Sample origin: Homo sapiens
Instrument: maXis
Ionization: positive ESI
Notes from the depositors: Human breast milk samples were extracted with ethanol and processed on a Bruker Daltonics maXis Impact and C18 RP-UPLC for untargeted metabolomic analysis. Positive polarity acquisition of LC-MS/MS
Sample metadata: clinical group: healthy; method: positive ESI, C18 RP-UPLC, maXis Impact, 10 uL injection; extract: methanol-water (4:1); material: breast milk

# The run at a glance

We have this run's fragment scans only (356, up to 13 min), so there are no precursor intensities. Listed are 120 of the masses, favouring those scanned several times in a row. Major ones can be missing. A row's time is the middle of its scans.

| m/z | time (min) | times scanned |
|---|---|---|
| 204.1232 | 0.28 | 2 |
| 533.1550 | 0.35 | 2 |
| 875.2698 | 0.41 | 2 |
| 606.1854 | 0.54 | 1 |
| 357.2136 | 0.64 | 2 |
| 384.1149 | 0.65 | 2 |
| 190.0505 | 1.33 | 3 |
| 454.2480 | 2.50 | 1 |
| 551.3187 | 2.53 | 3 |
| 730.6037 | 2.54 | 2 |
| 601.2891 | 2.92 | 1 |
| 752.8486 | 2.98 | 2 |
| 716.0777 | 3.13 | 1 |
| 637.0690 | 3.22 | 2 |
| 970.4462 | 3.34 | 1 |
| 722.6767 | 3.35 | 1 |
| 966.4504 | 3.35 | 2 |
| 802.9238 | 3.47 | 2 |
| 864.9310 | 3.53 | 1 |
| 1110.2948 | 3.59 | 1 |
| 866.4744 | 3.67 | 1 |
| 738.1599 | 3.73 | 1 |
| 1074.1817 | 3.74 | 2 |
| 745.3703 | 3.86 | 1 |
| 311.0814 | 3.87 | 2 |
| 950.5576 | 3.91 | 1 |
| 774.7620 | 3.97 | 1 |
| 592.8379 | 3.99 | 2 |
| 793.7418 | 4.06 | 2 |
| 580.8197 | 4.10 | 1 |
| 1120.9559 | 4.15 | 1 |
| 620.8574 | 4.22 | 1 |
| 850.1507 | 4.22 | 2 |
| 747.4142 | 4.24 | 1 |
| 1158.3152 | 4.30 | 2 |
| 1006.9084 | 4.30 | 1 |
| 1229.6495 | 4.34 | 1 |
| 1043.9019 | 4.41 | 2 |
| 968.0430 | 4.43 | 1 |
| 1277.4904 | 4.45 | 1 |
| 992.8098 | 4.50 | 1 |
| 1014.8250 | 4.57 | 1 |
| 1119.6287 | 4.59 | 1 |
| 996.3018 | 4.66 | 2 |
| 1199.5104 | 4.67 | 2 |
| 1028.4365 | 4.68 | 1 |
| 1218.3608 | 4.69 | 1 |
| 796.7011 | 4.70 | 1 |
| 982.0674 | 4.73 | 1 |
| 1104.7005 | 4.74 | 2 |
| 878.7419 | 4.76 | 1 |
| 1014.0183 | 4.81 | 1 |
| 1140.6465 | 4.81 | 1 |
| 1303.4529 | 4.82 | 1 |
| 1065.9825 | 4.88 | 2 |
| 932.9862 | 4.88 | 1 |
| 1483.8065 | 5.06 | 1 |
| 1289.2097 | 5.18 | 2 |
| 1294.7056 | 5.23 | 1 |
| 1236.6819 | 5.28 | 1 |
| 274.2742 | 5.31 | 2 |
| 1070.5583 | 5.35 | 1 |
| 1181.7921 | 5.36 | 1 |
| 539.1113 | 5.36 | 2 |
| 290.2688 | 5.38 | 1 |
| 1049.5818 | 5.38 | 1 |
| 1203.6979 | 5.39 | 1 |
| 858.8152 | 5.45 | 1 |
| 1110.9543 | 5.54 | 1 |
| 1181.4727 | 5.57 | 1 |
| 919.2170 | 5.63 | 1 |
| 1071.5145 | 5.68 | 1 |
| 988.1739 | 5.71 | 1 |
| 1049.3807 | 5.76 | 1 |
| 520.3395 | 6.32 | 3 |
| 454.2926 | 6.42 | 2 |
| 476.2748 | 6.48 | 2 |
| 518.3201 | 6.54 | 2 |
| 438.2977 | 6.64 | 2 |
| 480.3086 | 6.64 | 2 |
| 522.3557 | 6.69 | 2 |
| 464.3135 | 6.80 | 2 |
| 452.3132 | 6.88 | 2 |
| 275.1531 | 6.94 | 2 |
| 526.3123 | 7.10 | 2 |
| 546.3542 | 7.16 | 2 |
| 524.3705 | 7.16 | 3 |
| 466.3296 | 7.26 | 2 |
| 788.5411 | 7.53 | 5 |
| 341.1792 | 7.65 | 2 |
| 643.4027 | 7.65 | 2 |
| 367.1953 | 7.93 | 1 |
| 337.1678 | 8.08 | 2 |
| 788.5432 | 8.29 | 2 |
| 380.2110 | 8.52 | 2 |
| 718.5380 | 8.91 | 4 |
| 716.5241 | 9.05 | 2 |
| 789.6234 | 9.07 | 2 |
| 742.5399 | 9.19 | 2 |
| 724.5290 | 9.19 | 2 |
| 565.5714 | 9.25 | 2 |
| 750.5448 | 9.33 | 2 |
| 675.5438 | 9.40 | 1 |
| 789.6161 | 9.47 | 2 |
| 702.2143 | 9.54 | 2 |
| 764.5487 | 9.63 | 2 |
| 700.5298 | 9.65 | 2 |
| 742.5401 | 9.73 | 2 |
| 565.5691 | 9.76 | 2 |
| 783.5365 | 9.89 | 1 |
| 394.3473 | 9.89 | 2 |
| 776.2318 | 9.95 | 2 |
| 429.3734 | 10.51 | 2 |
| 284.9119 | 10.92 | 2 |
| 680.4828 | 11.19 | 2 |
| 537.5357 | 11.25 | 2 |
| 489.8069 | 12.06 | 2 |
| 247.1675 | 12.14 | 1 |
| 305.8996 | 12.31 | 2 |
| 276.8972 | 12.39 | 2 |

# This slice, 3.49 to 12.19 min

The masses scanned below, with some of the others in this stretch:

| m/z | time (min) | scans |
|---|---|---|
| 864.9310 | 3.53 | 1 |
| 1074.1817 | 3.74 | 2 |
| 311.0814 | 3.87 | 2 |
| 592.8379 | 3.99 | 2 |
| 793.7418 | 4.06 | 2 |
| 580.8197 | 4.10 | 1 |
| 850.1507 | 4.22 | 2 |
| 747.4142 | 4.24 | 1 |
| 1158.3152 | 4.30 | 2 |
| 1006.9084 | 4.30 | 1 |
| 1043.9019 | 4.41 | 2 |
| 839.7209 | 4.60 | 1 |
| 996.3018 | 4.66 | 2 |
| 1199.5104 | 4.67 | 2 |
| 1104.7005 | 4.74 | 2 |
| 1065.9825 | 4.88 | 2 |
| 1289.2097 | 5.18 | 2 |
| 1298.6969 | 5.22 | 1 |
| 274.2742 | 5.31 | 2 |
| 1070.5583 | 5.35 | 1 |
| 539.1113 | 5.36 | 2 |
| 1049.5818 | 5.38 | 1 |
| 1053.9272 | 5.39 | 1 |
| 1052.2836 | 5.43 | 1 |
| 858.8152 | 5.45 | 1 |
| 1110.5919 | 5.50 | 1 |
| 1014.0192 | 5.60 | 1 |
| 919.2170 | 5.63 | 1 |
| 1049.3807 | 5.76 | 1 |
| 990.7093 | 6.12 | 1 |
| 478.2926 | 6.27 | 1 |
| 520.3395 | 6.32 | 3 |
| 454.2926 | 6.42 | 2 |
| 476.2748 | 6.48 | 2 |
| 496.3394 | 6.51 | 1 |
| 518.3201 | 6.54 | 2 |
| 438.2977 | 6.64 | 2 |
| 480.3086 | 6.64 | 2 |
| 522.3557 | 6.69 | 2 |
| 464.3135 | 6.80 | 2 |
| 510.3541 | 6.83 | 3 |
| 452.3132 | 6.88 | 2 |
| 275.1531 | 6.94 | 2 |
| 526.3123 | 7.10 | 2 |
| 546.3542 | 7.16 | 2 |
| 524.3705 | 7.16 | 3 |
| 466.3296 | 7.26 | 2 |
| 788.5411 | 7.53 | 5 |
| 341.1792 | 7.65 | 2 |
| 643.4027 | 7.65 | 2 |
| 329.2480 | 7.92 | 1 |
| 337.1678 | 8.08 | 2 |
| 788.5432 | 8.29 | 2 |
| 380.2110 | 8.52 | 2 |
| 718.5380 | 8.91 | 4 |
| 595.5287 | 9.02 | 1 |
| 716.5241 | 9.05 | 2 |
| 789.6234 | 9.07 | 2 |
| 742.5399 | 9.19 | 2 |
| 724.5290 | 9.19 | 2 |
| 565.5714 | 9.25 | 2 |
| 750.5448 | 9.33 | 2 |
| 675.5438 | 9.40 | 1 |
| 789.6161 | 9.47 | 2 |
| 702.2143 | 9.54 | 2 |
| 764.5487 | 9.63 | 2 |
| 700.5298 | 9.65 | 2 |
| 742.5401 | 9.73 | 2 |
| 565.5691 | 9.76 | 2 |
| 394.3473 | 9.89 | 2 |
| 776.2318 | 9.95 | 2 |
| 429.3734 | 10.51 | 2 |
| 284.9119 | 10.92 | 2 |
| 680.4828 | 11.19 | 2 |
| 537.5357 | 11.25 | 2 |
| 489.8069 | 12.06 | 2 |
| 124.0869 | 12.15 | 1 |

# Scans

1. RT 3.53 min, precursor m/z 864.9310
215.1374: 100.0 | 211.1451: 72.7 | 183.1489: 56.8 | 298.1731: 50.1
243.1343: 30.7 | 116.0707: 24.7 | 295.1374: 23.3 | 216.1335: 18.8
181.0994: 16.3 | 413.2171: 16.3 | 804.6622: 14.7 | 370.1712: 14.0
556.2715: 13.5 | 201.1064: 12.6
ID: Fragments with one fitting formula: 116.0707 C5H10NO2+.

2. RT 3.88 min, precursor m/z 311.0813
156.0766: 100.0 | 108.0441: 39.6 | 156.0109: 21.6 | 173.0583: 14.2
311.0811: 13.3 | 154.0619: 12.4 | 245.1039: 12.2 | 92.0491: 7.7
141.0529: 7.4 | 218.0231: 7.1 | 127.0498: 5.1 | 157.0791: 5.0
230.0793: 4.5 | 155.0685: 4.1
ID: [M+H]+ of C12H14N4O4S, probably Sulfadimethoxine, COc1cc(NS(=O)(=O)c2ccc(N)cc2)nc(OC)n1. (p = 0.78).
Possible structures for C12H14N4O4S [M+H]+ (probability): Sulfadimethoxine, COc1cc(NS(=O)(=O)c2ccc(N)cc2)nc(OC)n1, p=78%; sulphamoprine, COc1cc(OC)nc(NS(=O)(=O)c2ccc(N)cc2)n1, p=9%; Sulfadoxine, COc1ncnc(NS(=O)(=O)c2ccc(N)cc2)c1OC, p=5%; other, p=8%
Peak formulas, by exact mass: 92.0491 = C6H6N+; 108.0441 = C6H6NO+; 127.0498 = C5H7N2O2+; 154.0619 = C8H10O3+•; 156.0109 = C6H6NO2S+; 156.0766 = C6H10N3O2+; 173.0583 = C9H7N3O+•; 218.0231 = C6H8N3O4S+; 245.1039 = C12H13N4O2+; 311.0811 = precursor

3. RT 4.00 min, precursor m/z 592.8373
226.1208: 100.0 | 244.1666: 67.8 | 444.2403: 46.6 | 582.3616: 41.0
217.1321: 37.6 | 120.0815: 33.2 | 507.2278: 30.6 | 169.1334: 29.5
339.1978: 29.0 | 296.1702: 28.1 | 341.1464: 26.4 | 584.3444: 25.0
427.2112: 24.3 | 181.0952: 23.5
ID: Fragments with one fitting formula: 169.1334 C9H17N2O+, 120.0815 C8H10N+.

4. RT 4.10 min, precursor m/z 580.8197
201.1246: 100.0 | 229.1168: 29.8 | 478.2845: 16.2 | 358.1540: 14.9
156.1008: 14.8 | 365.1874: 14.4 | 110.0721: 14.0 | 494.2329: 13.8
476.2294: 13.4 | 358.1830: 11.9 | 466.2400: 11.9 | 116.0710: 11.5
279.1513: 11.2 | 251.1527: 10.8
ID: Fragments with one fitting formula: 116.0710 C5H10NO2+.

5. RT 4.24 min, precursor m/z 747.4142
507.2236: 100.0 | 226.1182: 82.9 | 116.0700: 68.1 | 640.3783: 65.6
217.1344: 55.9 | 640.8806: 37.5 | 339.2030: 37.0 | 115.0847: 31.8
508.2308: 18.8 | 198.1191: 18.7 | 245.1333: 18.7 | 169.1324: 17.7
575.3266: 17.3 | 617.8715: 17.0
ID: Formula C43H51FN8O3 ([M+H]+), rings plus double bonds: 22. No structure assigned.
Peak formulas, by exact mass: 116.0700 = C5H10NO2+

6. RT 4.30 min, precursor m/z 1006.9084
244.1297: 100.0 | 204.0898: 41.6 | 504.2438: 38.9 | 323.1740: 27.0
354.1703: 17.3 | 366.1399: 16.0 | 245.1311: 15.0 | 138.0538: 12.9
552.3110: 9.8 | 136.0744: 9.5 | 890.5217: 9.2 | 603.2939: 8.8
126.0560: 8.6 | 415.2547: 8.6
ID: Not annotated.

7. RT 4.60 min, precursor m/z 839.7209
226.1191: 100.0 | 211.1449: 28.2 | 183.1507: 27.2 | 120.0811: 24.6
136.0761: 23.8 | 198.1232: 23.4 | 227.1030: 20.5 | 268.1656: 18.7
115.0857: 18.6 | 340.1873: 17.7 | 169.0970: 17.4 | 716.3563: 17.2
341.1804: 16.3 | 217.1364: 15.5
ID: Fragments with one fitting formula: 136.0761 C8H10NO+, 120.0811 C8H10N+, 115.0857 C5H11N2O+.

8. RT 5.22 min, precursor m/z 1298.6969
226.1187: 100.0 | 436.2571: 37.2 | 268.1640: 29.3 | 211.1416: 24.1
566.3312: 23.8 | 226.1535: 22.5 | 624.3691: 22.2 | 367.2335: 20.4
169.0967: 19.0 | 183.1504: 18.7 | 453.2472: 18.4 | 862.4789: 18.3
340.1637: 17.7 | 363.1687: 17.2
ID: No annotation.

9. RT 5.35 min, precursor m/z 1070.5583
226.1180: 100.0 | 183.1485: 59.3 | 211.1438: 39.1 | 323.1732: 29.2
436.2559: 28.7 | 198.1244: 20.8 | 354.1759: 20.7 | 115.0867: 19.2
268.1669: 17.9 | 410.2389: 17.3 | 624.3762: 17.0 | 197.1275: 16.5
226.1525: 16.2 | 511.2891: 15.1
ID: Fragments with one fitting formula: 115.0867 C5H11N2O+.

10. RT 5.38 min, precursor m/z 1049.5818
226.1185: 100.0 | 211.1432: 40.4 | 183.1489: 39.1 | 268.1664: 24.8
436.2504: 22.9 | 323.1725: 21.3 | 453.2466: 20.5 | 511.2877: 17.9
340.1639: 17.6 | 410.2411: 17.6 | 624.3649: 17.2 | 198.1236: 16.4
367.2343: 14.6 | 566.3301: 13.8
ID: Unassigned.

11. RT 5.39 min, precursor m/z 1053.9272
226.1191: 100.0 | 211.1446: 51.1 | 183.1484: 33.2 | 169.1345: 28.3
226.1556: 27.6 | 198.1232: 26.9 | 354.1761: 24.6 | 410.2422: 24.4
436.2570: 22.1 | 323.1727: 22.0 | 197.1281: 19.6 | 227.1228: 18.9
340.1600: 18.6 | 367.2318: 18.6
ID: Unknown.

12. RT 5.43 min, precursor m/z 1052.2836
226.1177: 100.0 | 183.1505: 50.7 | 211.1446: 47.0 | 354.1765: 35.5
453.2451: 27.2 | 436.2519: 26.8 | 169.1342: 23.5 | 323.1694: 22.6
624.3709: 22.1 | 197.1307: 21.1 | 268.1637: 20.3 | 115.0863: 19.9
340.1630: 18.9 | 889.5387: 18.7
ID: Fragments with one fitting formula: 169.1342 C9H17N2O+, 115.0863 C5H11N2O+.

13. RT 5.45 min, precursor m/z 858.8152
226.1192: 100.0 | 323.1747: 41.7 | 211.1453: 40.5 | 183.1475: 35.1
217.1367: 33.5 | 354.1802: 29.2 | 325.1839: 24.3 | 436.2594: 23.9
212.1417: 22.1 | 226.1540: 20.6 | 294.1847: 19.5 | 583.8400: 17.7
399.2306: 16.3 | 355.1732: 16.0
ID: Unassigned.

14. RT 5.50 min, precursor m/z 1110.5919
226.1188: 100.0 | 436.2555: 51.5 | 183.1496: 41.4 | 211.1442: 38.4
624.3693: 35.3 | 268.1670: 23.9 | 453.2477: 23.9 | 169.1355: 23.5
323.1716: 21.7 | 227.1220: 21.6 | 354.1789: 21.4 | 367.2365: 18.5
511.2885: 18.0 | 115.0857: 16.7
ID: Fragments with one fitting formula: 115.0857 C5H11N2O+.

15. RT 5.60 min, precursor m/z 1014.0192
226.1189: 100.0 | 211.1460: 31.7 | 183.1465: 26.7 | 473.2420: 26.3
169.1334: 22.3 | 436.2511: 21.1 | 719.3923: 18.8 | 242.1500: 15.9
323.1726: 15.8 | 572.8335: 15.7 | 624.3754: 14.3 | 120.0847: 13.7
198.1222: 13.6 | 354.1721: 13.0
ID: Fragments with one fitting formula: 169.1334 C9H17N2O+.

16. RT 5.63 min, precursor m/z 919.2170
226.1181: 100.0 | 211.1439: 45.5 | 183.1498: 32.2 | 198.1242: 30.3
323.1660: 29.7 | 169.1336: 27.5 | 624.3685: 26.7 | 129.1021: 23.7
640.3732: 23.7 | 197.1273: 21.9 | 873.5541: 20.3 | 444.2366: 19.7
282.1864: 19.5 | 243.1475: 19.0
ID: Fragments with one fitting formula: 169.1336 C9H17N2O+.

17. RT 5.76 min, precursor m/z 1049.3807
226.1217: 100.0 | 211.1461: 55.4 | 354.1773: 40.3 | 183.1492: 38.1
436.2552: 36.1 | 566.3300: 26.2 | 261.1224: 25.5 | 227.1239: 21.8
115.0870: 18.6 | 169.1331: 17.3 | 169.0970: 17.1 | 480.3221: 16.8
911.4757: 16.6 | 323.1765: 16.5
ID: Fragments with one fitting formula: 115.0870 C5H11N2O+.

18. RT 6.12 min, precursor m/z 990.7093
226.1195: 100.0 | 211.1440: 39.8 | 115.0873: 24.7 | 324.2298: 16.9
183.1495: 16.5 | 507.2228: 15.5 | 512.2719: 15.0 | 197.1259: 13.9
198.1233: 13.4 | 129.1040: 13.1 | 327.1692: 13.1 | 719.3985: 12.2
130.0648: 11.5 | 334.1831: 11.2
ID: Fragments with one fitting formula: 130.0648 C9H8N+, 115.0873 C5H11N2O+.

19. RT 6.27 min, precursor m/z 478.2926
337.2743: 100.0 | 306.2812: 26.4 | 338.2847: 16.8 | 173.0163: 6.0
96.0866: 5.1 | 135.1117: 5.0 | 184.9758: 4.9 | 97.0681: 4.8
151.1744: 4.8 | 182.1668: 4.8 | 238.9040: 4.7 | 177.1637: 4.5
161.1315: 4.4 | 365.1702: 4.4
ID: lysophosphatidylethanolamine; LPE 18:2; C23H44NO7P; [M+H]+. The chain is known only by its carbons and double bonds.
Peak formulas, by exact mass: 161.1315 = C12H17+; 177.1637 = C13H21+; 337.2743 = C21H37O3+; 365.1702 = C16H30O7P+

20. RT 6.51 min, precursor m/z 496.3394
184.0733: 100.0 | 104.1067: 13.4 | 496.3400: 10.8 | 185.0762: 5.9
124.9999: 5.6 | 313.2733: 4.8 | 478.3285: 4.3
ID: lysophosphatidylcholine; LPC 16:0; C24H50NO7P; [M+H]+. The spectrum gives chain length, not branching or attachment site.
Peak formulas, by exact mass: 104.1067 = C5H14NO+; 124.9999 = C2H6O4P+; 184.0733 = C5H15NO4P+; 313.2733 = C19H37O3+; 478.3285 = C24H49NO6P+; 496.3400 = precursor

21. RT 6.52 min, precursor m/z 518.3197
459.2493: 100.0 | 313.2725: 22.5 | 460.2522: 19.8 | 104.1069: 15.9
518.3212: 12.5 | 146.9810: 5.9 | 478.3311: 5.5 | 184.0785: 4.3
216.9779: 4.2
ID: Appears at about the same time as scan 20, and the two masses fit one molecule, C24H50NO7P, as [M+H]+ there and [M+Na]+ here. Lipid LPC 16:0 (C24H50NO7P, [M+Na]+); chains and positions are not fixed. (p = 0.93).
Peak formulas, by exact mass: 104.1069 = C5H14NO+; 146.9810 = C2H5NaO4P+; 313.2725 = C19H37O3+; 459.2493 = C21H41NaO7P+; 478.3311 = C24H49NO6P+; 518.3212 = precursor

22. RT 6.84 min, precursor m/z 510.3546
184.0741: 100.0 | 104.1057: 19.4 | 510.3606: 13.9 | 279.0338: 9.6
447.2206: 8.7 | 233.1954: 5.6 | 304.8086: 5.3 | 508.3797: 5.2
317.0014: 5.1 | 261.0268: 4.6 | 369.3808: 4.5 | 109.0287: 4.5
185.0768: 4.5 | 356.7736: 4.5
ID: LPC 17:0, C25H52NO7P, [M+H]+; lysophosphatidylcholine by its class-specific fragments. Branching and the place of the chain on the backbone are not determined.
Peak formulas, by exact mass: 109.0287 = C6H5O2+

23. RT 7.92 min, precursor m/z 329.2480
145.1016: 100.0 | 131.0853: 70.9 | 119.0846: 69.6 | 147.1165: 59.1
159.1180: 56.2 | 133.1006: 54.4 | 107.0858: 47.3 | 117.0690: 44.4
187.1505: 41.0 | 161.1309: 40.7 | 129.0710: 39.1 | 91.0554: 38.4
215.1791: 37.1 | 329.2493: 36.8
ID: Ion formula C22H33O2+; adduct and structure open. (p = 1.00). Class: Fatty Acyls.
Peak formulas, by exact mass: 107.0858 = C8H11+; 117.0690 = C9H9+; 119.0846 = C9H11+; 131.0853 = C10H11+; 133.1006 = C10H13+; 145.1016 = C11H13+; 147.1165 = C11H15+; 215.1791 = C16H23+; 329.2493 = precursor

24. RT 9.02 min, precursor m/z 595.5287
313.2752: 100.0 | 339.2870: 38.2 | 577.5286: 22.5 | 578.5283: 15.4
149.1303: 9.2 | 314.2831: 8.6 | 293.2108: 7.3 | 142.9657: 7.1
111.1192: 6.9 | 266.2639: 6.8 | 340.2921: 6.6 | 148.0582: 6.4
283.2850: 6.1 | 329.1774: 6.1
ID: Ion formula C37H71O5+; adduct and structure open.

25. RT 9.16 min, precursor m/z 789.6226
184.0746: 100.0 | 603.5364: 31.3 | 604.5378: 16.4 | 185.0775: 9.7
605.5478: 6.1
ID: Tentatively the lipid PC 36:1 (C44H86NO8P, [M+H]+). What was isolated is the M+1 isotope of that ion. (p = 0.51)

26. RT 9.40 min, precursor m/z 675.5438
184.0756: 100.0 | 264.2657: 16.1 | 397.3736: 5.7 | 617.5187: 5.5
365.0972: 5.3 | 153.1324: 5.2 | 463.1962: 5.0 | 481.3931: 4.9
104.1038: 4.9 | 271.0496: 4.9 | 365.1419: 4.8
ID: Lipid SM 32:1;O2 (C37H75N2O6P, [M+H]+); chains and positions are not fixed. (p = 0.95).
Peak formulas, by exact mass: 184.0756 = C12H10NO+

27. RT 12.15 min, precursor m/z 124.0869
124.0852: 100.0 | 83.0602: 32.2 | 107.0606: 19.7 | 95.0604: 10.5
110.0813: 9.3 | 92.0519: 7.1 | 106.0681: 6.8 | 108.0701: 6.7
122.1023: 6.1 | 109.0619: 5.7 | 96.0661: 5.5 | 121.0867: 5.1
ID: Ion formula C6H10N3+; adduct and structure open. (p = 1.00).
Peak formulas, by exact mass: 83.0602 = C4H7N2+; 95.0604 = C5H7N2+; 107.0606 = C6H7N2+; 124.0852 = precursor

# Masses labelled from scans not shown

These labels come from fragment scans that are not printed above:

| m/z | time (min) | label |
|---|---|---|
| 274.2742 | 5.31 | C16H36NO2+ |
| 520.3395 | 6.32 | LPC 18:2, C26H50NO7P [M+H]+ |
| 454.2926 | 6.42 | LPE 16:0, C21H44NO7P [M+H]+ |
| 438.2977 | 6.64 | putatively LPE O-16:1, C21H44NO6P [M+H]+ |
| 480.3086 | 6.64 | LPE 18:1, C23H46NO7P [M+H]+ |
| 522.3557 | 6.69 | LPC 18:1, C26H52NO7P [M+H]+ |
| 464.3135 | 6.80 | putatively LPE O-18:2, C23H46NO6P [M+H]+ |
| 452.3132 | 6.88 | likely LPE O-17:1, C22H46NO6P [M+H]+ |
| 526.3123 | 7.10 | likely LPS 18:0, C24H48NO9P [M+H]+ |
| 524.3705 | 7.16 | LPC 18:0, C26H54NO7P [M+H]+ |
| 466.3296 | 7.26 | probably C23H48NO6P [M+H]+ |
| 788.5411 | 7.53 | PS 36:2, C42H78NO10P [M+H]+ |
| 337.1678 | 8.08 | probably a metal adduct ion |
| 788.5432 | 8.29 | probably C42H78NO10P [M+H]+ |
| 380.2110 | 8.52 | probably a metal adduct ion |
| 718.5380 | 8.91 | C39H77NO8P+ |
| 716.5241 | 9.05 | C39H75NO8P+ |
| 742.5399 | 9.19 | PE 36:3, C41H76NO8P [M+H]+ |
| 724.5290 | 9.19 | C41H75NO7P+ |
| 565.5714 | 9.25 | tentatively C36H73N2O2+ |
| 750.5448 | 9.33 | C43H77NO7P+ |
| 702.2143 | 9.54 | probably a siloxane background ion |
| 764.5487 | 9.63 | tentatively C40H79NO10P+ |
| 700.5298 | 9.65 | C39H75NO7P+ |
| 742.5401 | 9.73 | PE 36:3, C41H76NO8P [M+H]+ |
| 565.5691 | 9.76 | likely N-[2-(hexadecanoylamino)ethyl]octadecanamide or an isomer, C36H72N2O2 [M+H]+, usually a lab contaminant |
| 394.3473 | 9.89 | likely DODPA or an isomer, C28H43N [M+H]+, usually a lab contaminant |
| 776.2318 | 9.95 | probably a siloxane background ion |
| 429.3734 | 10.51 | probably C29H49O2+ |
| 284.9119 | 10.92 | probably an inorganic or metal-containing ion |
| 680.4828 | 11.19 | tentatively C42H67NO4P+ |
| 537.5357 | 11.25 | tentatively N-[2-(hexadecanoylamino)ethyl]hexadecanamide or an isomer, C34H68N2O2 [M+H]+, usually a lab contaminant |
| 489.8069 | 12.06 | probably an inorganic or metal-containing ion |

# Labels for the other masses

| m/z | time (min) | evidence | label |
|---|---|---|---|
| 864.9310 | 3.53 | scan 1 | unknown |
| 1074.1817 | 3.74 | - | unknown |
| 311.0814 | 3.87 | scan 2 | likely Sulfadimethoxine, C12H14N4O4S [M+H]+, often an added standard |
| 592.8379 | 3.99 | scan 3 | unknown |
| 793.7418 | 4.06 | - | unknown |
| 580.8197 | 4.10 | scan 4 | unknown |
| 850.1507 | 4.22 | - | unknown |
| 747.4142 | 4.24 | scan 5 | probably C43H51FN8O3 [M+H]+ |
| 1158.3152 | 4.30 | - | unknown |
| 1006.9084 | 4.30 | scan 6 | unknown |
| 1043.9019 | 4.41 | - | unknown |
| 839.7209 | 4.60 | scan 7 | unknown |
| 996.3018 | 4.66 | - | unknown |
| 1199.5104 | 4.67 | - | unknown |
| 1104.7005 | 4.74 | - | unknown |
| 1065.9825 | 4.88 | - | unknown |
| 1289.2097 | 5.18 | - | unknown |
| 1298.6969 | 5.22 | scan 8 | unknown |
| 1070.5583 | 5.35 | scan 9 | unknown |
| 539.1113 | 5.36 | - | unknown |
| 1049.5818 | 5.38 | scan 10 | unknown |
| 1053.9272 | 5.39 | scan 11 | unknown |
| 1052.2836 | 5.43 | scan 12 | unknown |
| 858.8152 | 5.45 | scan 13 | unknown |
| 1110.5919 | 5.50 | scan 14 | unknown |
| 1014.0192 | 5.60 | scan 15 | unknown |
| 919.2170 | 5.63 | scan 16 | unknown |
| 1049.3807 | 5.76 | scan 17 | unknown |
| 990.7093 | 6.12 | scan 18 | unknown |
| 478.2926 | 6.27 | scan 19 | LPE 18:2, C23H44NO7P [M+H]+ |
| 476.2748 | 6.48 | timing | probably [M+Na]+ of the molecule that gives 454.2926 (LPE 16:0) |
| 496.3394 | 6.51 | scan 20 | LPC 16:0, C24H50NO7P [M+H]+ |
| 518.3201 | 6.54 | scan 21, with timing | probably [M+Na]+ of the molecule that gives 496.3394 (LPC 16:0) |
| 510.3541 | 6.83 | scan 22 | LPC 17:0, C25H52NO7P [M+H]+ |
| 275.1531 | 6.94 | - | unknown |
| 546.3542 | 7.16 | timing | probably [M+Na]+ of the molecule that gives 524.3705 (LPC 18:0) |
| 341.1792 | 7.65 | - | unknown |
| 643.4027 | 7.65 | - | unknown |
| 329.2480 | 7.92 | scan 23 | C22H33O2+ |
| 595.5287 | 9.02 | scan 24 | probably C37H71O5+ |
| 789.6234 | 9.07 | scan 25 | perhaps an isotope peak of C44H87NO8P+ |
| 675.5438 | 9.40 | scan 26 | SM 32:1;O2, C37H75N2O6P [M+H]+ |
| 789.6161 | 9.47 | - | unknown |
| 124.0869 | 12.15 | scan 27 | C6H10N3+ |

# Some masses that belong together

- At 6.42 min, 2 masses probably come from one molecule, LPE 16:0 (C21H44NO7P): 454.2926 [M+H]+ and 476.2748 [M+Na]+.
- At 6.51 min, 2 masses probably come from one molecule, LPC 16:0 (C24H50NO7P): 496.3394 [M+H]+ and 518.3201 [M+Na]+.
- At 7.16 min, 2 masses probably come from one molecule, LPC 18:0 (C26H54NO7P): 524.3705 [M+H]+ and 546.3542 [M+Na]+.